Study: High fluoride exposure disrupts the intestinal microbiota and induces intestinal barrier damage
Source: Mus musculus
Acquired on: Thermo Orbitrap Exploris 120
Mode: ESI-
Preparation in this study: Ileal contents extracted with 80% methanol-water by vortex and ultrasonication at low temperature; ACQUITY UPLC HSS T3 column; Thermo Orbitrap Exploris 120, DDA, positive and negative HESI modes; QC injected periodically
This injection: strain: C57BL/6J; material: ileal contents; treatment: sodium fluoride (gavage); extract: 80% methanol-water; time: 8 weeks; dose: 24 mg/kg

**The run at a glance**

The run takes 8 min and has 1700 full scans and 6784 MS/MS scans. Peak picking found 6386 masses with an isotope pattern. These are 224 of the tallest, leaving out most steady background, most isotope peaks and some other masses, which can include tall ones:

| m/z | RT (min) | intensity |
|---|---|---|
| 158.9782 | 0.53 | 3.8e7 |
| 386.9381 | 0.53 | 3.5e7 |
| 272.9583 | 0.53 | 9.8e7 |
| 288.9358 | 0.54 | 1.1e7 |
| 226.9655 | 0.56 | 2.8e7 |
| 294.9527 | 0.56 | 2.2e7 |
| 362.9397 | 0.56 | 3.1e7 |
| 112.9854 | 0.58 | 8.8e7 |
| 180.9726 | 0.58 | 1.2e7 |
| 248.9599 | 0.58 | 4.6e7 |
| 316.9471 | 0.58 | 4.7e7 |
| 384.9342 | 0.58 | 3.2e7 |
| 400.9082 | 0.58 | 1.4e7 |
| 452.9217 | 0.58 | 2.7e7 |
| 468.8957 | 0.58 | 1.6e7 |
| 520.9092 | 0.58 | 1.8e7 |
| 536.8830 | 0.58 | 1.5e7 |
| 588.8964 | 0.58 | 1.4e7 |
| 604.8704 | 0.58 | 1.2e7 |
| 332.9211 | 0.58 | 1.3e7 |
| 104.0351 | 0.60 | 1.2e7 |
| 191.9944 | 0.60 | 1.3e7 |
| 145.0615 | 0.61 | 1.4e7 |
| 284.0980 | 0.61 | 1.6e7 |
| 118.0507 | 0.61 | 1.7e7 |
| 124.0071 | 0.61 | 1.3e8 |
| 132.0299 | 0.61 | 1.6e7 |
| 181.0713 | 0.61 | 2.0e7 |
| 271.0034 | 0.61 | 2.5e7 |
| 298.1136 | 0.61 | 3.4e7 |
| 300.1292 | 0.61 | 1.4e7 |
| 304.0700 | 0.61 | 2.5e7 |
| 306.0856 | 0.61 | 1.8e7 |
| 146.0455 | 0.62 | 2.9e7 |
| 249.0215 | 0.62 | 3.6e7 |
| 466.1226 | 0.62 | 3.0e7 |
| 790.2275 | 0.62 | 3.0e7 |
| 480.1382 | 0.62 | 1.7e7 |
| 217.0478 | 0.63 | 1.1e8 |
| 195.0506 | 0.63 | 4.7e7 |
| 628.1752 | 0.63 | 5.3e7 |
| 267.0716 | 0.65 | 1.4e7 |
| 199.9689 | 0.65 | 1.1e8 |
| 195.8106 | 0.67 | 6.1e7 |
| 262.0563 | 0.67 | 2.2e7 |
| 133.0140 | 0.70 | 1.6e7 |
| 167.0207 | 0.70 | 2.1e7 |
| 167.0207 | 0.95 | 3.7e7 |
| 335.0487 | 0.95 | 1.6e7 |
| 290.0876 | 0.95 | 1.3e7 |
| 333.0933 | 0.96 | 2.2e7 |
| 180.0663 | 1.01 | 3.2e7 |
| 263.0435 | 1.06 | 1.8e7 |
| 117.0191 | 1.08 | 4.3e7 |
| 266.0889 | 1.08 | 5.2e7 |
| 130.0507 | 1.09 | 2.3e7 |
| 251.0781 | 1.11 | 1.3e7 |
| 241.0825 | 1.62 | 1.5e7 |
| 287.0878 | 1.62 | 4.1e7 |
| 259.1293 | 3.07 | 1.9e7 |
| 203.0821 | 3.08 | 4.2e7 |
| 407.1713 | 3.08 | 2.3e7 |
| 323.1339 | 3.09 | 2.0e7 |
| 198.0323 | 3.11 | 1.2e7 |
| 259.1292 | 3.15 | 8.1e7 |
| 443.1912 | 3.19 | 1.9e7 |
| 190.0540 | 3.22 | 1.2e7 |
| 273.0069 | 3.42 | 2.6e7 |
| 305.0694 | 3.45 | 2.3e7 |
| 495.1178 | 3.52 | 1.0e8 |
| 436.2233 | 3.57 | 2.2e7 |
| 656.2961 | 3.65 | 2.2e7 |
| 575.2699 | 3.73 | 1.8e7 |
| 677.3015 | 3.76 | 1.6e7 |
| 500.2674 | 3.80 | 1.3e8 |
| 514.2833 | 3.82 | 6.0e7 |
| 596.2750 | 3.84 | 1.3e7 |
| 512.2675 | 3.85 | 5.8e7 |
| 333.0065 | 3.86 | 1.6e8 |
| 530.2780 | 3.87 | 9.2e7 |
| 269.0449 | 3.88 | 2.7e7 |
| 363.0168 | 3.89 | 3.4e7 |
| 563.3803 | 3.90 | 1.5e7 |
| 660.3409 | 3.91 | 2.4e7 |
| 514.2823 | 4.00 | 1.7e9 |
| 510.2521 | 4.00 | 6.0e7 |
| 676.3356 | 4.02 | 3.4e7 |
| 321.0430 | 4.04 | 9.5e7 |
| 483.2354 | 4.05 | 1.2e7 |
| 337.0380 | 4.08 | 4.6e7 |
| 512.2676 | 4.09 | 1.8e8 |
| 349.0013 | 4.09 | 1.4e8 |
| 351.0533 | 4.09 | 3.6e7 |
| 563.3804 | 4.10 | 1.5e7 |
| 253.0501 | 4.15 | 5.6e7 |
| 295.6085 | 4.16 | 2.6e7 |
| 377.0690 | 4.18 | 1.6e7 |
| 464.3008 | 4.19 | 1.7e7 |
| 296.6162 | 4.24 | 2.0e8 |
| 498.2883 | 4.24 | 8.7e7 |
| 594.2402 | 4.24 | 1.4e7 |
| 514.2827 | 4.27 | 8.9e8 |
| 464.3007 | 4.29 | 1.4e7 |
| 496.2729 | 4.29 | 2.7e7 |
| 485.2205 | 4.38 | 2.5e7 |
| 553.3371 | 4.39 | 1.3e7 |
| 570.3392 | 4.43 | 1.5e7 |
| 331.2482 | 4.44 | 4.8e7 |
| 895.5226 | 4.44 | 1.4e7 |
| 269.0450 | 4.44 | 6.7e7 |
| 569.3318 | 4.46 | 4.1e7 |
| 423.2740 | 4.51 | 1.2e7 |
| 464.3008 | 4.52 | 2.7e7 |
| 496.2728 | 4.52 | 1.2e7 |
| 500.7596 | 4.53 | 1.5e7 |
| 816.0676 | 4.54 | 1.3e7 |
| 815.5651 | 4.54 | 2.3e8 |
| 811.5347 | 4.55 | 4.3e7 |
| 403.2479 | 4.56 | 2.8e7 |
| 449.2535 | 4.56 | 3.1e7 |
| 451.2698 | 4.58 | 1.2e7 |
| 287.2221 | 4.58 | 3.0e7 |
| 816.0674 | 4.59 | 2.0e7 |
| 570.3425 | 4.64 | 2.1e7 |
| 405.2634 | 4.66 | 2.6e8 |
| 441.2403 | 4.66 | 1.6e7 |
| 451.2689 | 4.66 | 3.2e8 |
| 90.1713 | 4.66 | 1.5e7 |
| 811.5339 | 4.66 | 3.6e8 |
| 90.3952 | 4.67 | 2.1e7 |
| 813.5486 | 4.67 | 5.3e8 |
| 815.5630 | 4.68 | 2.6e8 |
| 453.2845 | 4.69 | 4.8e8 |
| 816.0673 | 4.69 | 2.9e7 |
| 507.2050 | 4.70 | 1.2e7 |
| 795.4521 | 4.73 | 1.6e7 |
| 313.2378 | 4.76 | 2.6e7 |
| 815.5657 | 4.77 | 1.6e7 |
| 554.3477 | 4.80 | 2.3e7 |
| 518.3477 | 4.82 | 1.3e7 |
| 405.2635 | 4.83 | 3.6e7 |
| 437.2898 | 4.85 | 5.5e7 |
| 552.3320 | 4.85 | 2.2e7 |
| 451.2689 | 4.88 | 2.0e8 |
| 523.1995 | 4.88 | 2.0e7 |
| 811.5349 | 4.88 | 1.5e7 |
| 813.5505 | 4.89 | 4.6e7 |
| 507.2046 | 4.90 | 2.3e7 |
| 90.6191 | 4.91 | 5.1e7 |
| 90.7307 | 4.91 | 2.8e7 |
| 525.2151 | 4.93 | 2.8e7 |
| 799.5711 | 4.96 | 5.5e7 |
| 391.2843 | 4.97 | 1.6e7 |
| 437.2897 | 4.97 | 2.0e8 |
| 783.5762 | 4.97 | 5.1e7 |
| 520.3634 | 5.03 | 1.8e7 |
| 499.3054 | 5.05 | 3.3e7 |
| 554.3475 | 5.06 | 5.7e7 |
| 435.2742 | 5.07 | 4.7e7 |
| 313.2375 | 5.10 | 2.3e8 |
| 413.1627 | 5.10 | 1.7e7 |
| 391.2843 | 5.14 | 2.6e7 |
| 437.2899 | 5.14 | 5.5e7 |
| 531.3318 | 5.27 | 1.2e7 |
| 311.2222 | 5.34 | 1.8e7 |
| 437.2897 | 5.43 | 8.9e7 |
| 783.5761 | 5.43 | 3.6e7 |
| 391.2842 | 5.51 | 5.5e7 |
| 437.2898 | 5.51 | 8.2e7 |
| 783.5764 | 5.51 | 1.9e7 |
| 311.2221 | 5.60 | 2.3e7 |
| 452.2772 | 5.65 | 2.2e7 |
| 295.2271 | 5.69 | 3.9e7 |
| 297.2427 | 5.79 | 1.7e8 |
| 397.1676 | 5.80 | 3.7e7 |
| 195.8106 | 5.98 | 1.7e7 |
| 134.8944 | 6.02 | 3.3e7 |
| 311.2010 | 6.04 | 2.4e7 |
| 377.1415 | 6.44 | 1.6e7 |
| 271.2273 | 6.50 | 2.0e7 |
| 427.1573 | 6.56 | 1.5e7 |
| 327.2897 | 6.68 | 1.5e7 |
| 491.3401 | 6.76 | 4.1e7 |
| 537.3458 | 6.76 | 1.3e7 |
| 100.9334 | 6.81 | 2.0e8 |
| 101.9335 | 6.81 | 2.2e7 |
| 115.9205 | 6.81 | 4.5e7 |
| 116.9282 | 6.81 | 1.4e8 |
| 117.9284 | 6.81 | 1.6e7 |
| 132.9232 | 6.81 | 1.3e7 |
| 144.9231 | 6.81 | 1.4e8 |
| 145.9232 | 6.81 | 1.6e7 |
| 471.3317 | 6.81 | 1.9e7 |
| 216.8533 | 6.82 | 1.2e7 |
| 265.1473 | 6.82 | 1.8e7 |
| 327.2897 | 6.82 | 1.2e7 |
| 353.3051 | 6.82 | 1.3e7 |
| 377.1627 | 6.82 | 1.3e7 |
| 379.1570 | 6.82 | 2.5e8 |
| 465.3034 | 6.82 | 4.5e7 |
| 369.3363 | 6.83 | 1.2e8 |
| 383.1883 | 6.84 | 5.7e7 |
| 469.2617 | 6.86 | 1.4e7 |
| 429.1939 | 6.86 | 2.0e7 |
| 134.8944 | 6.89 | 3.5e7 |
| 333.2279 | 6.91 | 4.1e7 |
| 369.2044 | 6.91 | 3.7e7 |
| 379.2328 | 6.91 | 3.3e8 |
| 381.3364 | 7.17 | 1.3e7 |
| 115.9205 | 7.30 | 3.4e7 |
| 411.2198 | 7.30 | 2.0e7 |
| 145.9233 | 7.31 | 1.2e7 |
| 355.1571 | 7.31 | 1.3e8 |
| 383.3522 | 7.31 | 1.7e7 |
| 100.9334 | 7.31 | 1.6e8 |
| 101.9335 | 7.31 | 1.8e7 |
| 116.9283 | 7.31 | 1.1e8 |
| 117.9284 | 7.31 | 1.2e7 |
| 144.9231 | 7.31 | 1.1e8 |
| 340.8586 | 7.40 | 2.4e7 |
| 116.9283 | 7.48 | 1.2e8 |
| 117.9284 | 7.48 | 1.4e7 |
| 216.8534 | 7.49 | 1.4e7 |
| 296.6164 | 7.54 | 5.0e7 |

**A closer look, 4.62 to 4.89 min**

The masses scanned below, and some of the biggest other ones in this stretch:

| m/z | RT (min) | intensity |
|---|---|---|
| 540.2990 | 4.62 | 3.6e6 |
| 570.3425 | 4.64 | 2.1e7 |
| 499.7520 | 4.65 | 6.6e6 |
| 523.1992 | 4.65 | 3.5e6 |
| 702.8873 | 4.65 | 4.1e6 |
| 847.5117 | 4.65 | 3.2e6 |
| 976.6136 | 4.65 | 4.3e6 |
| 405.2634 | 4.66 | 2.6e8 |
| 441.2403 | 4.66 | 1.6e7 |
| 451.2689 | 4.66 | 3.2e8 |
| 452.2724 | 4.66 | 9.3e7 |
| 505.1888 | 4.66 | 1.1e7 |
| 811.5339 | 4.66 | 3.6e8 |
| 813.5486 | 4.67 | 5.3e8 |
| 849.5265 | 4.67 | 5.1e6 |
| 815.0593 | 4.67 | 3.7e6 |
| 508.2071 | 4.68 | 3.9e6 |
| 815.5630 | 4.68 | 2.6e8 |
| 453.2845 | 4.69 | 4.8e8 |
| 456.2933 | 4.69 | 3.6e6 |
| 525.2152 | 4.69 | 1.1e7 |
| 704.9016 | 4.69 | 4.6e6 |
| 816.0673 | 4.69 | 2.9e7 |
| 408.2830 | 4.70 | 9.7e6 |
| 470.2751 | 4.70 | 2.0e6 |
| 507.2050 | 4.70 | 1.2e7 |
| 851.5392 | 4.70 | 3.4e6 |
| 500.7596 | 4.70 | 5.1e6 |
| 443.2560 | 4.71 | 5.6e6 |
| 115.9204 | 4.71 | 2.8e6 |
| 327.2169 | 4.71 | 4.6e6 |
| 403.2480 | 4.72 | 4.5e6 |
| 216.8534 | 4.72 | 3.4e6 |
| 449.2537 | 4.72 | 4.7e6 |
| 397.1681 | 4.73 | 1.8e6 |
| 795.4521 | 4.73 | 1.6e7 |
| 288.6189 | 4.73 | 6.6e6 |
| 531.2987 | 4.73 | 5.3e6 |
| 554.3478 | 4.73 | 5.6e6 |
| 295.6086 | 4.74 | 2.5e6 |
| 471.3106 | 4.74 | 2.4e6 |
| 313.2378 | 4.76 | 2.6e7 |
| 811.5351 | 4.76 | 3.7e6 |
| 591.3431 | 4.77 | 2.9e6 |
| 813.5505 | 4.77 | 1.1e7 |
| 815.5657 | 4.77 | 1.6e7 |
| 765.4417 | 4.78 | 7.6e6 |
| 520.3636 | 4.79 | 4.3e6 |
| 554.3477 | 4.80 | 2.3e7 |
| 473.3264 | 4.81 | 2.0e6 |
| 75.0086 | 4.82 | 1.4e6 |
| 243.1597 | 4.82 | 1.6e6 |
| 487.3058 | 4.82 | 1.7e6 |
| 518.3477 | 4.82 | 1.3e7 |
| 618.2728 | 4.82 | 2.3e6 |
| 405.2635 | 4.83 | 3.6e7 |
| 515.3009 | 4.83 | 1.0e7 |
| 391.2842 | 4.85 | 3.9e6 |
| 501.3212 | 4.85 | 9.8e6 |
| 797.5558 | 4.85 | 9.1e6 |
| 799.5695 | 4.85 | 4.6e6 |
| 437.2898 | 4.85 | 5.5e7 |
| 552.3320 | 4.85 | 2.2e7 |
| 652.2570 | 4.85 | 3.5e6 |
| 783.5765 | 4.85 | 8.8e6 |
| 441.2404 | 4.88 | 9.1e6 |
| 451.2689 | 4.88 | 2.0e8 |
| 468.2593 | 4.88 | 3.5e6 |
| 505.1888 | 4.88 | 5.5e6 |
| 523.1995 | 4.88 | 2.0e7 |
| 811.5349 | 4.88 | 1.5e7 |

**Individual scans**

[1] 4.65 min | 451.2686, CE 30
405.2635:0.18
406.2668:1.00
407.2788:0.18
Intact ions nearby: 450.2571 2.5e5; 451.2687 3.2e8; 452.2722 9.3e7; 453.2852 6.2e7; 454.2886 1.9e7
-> The ion is C25H39O7-. Some main peaks are unassigned, so the spectrum may be mixed.

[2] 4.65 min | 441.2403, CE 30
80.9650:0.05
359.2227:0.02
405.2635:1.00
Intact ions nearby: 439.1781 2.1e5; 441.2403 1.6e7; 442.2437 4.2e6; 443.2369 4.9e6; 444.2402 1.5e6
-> Comes out with scan 1, and together they fit one molecule, C24H38O5, as [M+HCOO]- there and [M+Cl]- here. So this ion is probably C24H38ClO5-.
Fragment ions:
- 405.2635 = C24H37O5- loss of HCl
Ranked candidates for C24H38O5 [M+Cl]-:
- 3-Dehydrocholic acid, CC(CCC(=O)O)C1CCC2C3C(O)CC4CC(=O)CCC4(C)C3CC(O)C12C (20%)
- not listed (80%)

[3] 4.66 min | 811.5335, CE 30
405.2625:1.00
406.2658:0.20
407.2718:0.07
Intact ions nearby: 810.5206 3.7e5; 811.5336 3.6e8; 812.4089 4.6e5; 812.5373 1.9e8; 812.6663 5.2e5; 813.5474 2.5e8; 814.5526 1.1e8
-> Comes out with scan 2, and together they fit one molecule, C24H38O5, as [M+Cl]- there and [2M-H]- here. That would make the ion C48H75O10-.

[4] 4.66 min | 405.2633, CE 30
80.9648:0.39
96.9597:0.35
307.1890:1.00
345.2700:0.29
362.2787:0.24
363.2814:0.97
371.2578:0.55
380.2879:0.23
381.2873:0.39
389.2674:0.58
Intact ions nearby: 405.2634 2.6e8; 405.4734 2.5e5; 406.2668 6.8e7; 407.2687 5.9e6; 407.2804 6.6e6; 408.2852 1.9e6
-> Comes out with scan 2, and the two masses fit one molecule, C24H38O5, as [M+Cl]- there and [M-H]- here. That would make the ion C24H37O5-.

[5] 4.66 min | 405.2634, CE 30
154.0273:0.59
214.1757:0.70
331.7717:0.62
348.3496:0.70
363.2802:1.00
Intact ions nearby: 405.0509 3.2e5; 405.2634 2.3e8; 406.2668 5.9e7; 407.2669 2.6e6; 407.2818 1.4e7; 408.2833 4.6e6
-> Appears at about the same time as scan 2, and together they fit one molecule, C24H38O5, as [M+Cl]- there and [M-H]- here. So this ion is probably C24H37O5-.

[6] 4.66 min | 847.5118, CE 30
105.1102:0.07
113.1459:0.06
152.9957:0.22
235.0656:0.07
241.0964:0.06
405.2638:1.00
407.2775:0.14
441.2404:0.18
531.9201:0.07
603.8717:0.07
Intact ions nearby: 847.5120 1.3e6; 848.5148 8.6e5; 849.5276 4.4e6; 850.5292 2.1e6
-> Tentative composition C48H76ClO10-. Another ion of the same compound would help confirm this. Estimated probability 0.86.
Fragment ions:
- 152.9957 = C4H6ClO4-
- 405.2638 = C24H37O5-
- 441.2404 = C24H38ClO5-

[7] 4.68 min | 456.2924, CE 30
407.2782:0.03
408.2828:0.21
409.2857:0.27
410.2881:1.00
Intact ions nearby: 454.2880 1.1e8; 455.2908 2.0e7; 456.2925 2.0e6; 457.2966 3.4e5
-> Tentative formulas, best first: C28H42NO2S- 0.22. Neutral losses: CH2O2 to 410.2881.

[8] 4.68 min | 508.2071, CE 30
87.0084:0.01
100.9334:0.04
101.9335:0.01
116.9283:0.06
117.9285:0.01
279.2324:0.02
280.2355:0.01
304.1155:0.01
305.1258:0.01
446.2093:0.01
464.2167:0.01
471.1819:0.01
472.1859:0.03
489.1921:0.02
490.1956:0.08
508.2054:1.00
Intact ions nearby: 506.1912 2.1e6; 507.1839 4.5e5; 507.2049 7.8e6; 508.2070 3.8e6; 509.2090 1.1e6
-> Neutral losses: H2O to 490.1956, 2 H2O to 472.1859, CO2 to 464.2167.

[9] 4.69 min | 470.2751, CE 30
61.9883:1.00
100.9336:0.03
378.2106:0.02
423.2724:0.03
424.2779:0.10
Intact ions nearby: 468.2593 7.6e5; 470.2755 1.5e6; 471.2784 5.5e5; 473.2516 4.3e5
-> Tentative composition C24H40NO8-. A better scan would help confirm this. Estimated probability 0.79.

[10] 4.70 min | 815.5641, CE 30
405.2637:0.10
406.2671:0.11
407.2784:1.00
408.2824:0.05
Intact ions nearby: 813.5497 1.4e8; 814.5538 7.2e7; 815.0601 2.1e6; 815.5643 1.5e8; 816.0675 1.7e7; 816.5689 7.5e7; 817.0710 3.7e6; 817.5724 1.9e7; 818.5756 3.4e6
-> Tentative composition C48H79O10-. Estimated probability 0.89. Likely class: Steroids and steroid derivatives.
Fragment ions:
- 405.2637 = C24H37O5-
- 407.2784 = C24H39O5-

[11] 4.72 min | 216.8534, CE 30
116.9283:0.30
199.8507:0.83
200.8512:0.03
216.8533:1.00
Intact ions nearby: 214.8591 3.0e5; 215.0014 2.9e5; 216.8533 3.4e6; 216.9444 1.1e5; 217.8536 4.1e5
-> Likely inorganic or metal-containing ion. Estimated probability 0.80.

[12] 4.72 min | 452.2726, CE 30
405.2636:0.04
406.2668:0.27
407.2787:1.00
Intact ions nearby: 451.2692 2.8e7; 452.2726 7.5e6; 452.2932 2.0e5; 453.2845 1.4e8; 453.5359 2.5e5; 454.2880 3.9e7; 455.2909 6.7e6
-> The ion is C25H39O7-. Estimated probability 0.98. Likely class: Steroids and steroid derivatives. What was isolated is the M+1 isotope of that ion.

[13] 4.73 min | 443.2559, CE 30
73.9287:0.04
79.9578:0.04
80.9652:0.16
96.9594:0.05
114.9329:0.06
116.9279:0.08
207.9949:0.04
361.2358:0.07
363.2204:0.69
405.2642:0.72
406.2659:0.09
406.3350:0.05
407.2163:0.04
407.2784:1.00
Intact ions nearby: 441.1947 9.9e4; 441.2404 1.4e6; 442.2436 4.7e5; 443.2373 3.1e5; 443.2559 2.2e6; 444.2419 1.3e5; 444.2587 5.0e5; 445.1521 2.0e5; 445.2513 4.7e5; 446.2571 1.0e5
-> The ion is C24H40ClO5-. A better scan would help confirm this.

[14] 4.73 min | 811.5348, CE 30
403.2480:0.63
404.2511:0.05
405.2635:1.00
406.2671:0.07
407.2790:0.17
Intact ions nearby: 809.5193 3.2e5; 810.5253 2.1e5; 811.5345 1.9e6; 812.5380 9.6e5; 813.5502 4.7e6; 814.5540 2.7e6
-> Elutes with scan 2, and together they fit one molecule, C24H38O5, as [M+Cl]- there and [2M-H]- here. The ion is then C48H75O10-.
Fragment ions:
- 403.2480 = C24H35O5-
- 405.2635 = C24H37O5-
- 407.2790 = C24H39O5-

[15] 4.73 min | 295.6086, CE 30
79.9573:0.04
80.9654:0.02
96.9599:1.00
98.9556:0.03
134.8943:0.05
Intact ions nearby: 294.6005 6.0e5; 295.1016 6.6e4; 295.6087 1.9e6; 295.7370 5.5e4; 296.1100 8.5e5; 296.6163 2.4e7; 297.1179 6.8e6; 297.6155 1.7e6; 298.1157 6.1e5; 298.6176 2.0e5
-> Likely inorganic or metal-containing ion. Estimated probability 0.80.

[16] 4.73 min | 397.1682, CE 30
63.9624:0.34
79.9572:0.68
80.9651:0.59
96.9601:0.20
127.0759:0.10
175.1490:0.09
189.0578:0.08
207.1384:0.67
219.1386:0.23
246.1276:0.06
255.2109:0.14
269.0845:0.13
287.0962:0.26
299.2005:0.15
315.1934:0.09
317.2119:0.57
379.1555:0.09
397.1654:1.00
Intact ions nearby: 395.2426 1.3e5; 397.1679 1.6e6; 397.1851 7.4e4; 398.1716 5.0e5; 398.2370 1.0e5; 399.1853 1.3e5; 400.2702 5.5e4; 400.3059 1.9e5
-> Tentative formulas, best first: C20H29O6S- 0.35. Neutral losses: SO3 to 317.2119.

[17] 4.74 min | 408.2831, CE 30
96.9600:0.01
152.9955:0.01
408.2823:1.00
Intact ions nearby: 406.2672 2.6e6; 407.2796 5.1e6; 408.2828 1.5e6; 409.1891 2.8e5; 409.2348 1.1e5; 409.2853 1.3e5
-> The ion is C24H39O5-. What was isolated is the M+1 isotope of that ion.

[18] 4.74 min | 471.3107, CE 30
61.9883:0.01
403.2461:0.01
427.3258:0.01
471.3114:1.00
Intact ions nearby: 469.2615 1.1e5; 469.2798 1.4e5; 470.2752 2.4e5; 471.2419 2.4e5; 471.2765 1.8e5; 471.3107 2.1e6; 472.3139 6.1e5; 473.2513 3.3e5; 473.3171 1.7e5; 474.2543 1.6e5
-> Tentative composition C29H43O5-. A better scan would help confirm this.

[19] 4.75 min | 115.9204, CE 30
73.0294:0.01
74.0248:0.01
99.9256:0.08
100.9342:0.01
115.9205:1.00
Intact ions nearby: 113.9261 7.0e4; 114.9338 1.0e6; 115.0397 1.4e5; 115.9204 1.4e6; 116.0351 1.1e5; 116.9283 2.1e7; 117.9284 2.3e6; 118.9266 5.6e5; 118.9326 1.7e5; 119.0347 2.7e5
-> Likely inorganic or metal-containing ion. Estimated probability 0.65.

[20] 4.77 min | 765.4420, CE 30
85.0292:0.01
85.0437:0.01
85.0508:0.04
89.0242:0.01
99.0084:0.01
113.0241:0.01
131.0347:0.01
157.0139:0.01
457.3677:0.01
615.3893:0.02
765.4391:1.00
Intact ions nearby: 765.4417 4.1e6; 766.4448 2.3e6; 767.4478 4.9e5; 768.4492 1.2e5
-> The ion is C41H65O13-. Estimated probability 0.98.
Fragment ions:
- 85.0292 = C4H5O2-
- 89.0242 = C3H5O3-
- 99.0084 = C4H3O3-
- 113.0241 = C5H5O3-
- 131.0347 = C5H7O4-
- 157.0139 = C6H5O5-
- 457.3677 = C30H49O3-
- 615.3893 = C36H55O8-
- 765.4391 = C41H65O13- (precursor)

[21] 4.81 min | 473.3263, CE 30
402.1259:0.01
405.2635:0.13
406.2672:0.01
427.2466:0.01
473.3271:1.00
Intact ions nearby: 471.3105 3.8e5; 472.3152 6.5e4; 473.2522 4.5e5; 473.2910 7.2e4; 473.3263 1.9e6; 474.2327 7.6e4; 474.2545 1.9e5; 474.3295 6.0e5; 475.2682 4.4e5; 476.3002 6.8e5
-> Tentative composition C29H45O5-. Estimated probability 0.81.
Fragment ions:
- 405.2635 = C24H37O5- loss of C5H8
- 473.3271 = C29H45O5- (precursor)

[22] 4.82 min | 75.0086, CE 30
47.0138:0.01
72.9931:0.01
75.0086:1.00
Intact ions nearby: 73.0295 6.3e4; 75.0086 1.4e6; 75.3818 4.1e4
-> Ion C2H3O3-, likely [M-H]- of C2H4O3; structure open. A better scan would help confirm this. Estimated probability 0.87.
Fragment ions:
- 47.0138 = CH3O2- loss of CO
- 75.0086 = C2H3O3- (precursor)
Ranked candidates for C2H4O3 [M-H]-:
- Glycolic acid, O=C(O)CO (43%)
- Peracetic acid, CC(=O)OO (11%)
- oxirane-2,3-diol, OC1OC1O (8%)
- not listed (38%)

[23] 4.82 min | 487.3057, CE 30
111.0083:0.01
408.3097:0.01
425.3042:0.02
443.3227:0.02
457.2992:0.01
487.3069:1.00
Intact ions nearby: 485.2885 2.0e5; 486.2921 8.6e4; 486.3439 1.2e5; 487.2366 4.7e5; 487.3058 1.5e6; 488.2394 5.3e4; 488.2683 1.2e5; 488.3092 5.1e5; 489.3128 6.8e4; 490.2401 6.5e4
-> The ion is C29H43O6-. A better scan would help confirm this.

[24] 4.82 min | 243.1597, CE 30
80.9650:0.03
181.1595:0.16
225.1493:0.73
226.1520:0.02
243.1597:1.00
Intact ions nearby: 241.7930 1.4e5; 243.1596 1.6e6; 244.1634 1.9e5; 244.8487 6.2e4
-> [M-H]- of C13H24O4; probably Brassylic acid, O=C(O)CCCCCCCCCCCC(=O)O or a near isomer. Estimated probability 0.86. Likely class: Fatty Acyls.
Fragment ions:
- 181.1595 = C12H21O- loss of CH2O3
- 225.1493 = C13H21O3- loss of H2O
- 243.1597 = C13H23O4- (precursor)

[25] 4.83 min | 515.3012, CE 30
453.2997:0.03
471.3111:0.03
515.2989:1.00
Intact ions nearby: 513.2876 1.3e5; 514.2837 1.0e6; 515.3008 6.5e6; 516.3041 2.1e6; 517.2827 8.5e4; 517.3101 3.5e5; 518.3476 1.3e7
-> Tentative composition C30H43O7-. Estimated probability 0.67.
Fragment ions:
- 453.2997 = C29H41O4- loss of CH2O3
- 471.3111 = C29H43O5- loss of CO2
- 515.2989 = C30H43O7- (precursor)
Ranked candidates for C30H44O7 [M-H]-:
- C=C(C)C1CCC2(C(=O)O)CCC3(C(=O)O)C(CCC4C5(C)C(C(=O)O)C(O)C(C)(C)C5CCC43C)C12 (9%)
- CC1(C(=O)O)CCC2(C(=O)O)C(O)CC3(C)C(=CCC4C5(C)CCC(O)C(C)(C=O)C5CCC43C)C2C1 (6%)
- CC1(C(=O)O)CC(O)C2(C(=O)O)CCC3(C)C(=CCC4C5(C)CCC(O)C(C)(C=O)C5CCC43C)C2C1 (4%)
- not listed (81%)

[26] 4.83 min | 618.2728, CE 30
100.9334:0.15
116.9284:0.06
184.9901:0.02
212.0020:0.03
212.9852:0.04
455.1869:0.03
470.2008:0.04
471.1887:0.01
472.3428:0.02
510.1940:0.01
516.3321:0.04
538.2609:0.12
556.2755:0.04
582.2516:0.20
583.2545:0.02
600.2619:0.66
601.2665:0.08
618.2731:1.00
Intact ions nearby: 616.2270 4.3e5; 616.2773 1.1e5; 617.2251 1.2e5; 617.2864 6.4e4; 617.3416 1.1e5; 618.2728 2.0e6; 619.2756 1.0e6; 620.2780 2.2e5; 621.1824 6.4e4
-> Neutral losses: H2O to 600.2619, 2 H2O to 582.2516.

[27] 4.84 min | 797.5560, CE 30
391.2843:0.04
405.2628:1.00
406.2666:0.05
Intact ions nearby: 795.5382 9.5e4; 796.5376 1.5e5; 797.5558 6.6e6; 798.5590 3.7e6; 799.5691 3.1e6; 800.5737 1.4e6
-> Tentative composition C48H77O9-. Estimated probability 0.54.
Fragment ions:
- 391.2843 = C24H39O4-
- 405.2628 = C24H37O5-

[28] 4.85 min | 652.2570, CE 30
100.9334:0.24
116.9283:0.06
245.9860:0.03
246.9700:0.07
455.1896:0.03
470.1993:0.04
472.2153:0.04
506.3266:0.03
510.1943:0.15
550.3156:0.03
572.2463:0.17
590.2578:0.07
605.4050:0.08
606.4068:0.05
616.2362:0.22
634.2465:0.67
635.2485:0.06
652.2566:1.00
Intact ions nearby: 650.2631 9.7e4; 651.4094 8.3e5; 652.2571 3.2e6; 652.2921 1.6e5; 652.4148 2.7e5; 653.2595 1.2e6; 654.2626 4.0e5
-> Neutral losses: H2O to 634.2465, 2 H2O to 616.2362.

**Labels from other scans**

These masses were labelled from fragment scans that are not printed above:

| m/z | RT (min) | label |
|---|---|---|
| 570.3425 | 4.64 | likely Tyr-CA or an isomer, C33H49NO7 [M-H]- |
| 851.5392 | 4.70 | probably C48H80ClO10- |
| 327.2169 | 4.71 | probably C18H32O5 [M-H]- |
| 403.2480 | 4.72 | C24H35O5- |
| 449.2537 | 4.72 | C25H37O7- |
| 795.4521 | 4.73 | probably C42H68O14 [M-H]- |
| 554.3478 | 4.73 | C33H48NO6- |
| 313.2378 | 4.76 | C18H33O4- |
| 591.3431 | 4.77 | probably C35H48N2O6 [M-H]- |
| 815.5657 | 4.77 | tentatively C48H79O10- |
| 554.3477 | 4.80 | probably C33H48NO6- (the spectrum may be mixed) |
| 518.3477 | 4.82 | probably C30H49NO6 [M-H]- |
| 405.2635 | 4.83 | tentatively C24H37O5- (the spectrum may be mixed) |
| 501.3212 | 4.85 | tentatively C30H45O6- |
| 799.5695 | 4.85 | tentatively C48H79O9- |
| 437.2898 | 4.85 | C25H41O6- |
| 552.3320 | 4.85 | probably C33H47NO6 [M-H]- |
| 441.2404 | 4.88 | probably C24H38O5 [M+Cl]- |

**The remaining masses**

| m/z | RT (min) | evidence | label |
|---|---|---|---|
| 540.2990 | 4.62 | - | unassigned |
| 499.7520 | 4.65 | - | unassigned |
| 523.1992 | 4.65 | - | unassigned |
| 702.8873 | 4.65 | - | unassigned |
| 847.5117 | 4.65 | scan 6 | tentatively C48H76ClO10- |
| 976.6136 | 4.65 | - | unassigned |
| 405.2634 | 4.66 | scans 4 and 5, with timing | probably [M-H]- of the molecule that gives 441.2403 (C24H38O5) |
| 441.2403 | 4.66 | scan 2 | probably C24H38O5 [M+Cl]- |
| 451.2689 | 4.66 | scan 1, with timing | probably [M+HCOO]- of the molecule that gives 441.2403 (C24H38O5) |
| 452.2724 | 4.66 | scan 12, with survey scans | probably an isotope peak of 451.2689 |
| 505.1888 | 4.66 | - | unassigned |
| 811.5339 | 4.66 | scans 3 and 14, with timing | probably [2M-H]- of the molecule that gives 441.2403 (C24H38O5) |
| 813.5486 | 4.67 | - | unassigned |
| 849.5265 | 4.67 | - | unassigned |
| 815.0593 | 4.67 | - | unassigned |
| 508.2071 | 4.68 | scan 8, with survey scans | probably an isotope peak of 507.2050 |
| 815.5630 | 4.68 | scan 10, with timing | probably [2M-H]- of the molecule that gives 443.2560 (C24H40O5) |
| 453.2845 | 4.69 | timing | probably [M+HCOO]- of the molecule that gives 443.2560 (C24H40O5) |
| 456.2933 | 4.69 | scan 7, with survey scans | probably an isotope peak of 453.2845 |
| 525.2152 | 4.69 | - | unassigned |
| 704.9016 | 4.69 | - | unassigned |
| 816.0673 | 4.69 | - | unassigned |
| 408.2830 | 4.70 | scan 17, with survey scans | probably an isotope peak of 407.2798 |
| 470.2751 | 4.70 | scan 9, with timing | probably [M+NO3]- of the molecule that gives 443.2560 (C24H40O5) |
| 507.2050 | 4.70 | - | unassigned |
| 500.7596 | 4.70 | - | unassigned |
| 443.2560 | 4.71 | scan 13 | probably C24H40ClO5-, which with 453.2845, 470.2751 and 815.5630 fits [M+Cl]- of C24H40O5 |
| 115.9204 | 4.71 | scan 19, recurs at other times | probably an inorganic or metal-containing ion (perhaps background, or a peak's tail) |
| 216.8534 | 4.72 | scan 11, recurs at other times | probably an inorganic or metal-containing ion (perhaps background, or a peak's tail) |
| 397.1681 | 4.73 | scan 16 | unassigned |
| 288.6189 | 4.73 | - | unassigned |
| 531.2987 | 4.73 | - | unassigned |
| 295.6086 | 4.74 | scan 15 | probably an inorganic or metal-containing ion |
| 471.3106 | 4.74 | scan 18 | tentatively C29H43O5- |
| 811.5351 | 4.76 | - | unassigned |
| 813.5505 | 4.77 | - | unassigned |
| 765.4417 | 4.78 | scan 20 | C41H65O13- |
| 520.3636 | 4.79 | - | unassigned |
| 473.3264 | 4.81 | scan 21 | tentatively C29H45O5- |
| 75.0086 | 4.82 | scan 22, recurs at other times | probably C2H4O3 [M-H]- (perhaps background, or a peak's tail) |
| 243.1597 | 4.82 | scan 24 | likely Brassylic acid or an isomer, C13H24O4 [M-H]-, usually a lab contaminant |
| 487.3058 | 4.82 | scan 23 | probably C29H43O6- |
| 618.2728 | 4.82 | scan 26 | unassigned |
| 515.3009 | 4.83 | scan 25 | tentatively C30H43O7- |
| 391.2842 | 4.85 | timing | probably [M-H]- of the molecule that gives 437.2898 (C24H40O4) |
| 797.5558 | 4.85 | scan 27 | tentatively C48H77O9- |
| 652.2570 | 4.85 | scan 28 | unassigned |
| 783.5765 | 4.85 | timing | probably [2M-H]- of the molecule that gives 437.2898 (C24H40O4) |
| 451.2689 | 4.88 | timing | probably [M+HCOO]- of the molecule that gives 441.2404 (C24H38O5) |
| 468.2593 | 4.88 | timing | probably [M+NO3]- of the molecule that gives 441.2404 (C24H38O5) |
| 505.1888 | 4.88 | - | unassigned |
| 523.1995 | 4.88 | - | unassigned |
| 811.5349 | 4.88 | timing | probably [2M-H]- of the molecule that gives 441.2404 (C24H38O5) |

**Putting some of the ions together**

- At 4.66 min, 4 masses probably come from one molecule, C24H38O5: 441.2403 [M+Cl]-, 405.2634 [M-H]-, 451.2689 [M+HCOO]- and 811.5339 [2M-H]-.
- At 4.71 min, 4 masses probably come from one molecule, C24H40O5: 443.2560 [M+Cl]-, 453.2845 [M+HCOO]-, 470.2751 [M+NO3]- and 815.5630 [2M-H]-.
- At 4.85 min, 3 masses probably come from one molecule, C24H40O4: 437.2898 [M+HCOO]-, 391.2842 [M-H]- and 783.5765 [2M-H]-.
- At 4.88 min, 4 masses probably come from one molecule, C24H38O5: 441.2404 [M+Cl]-, 451.2689 [M+HCOO]-, 468.2593 [M+NO3]- and 811.5349 [2M-H]-.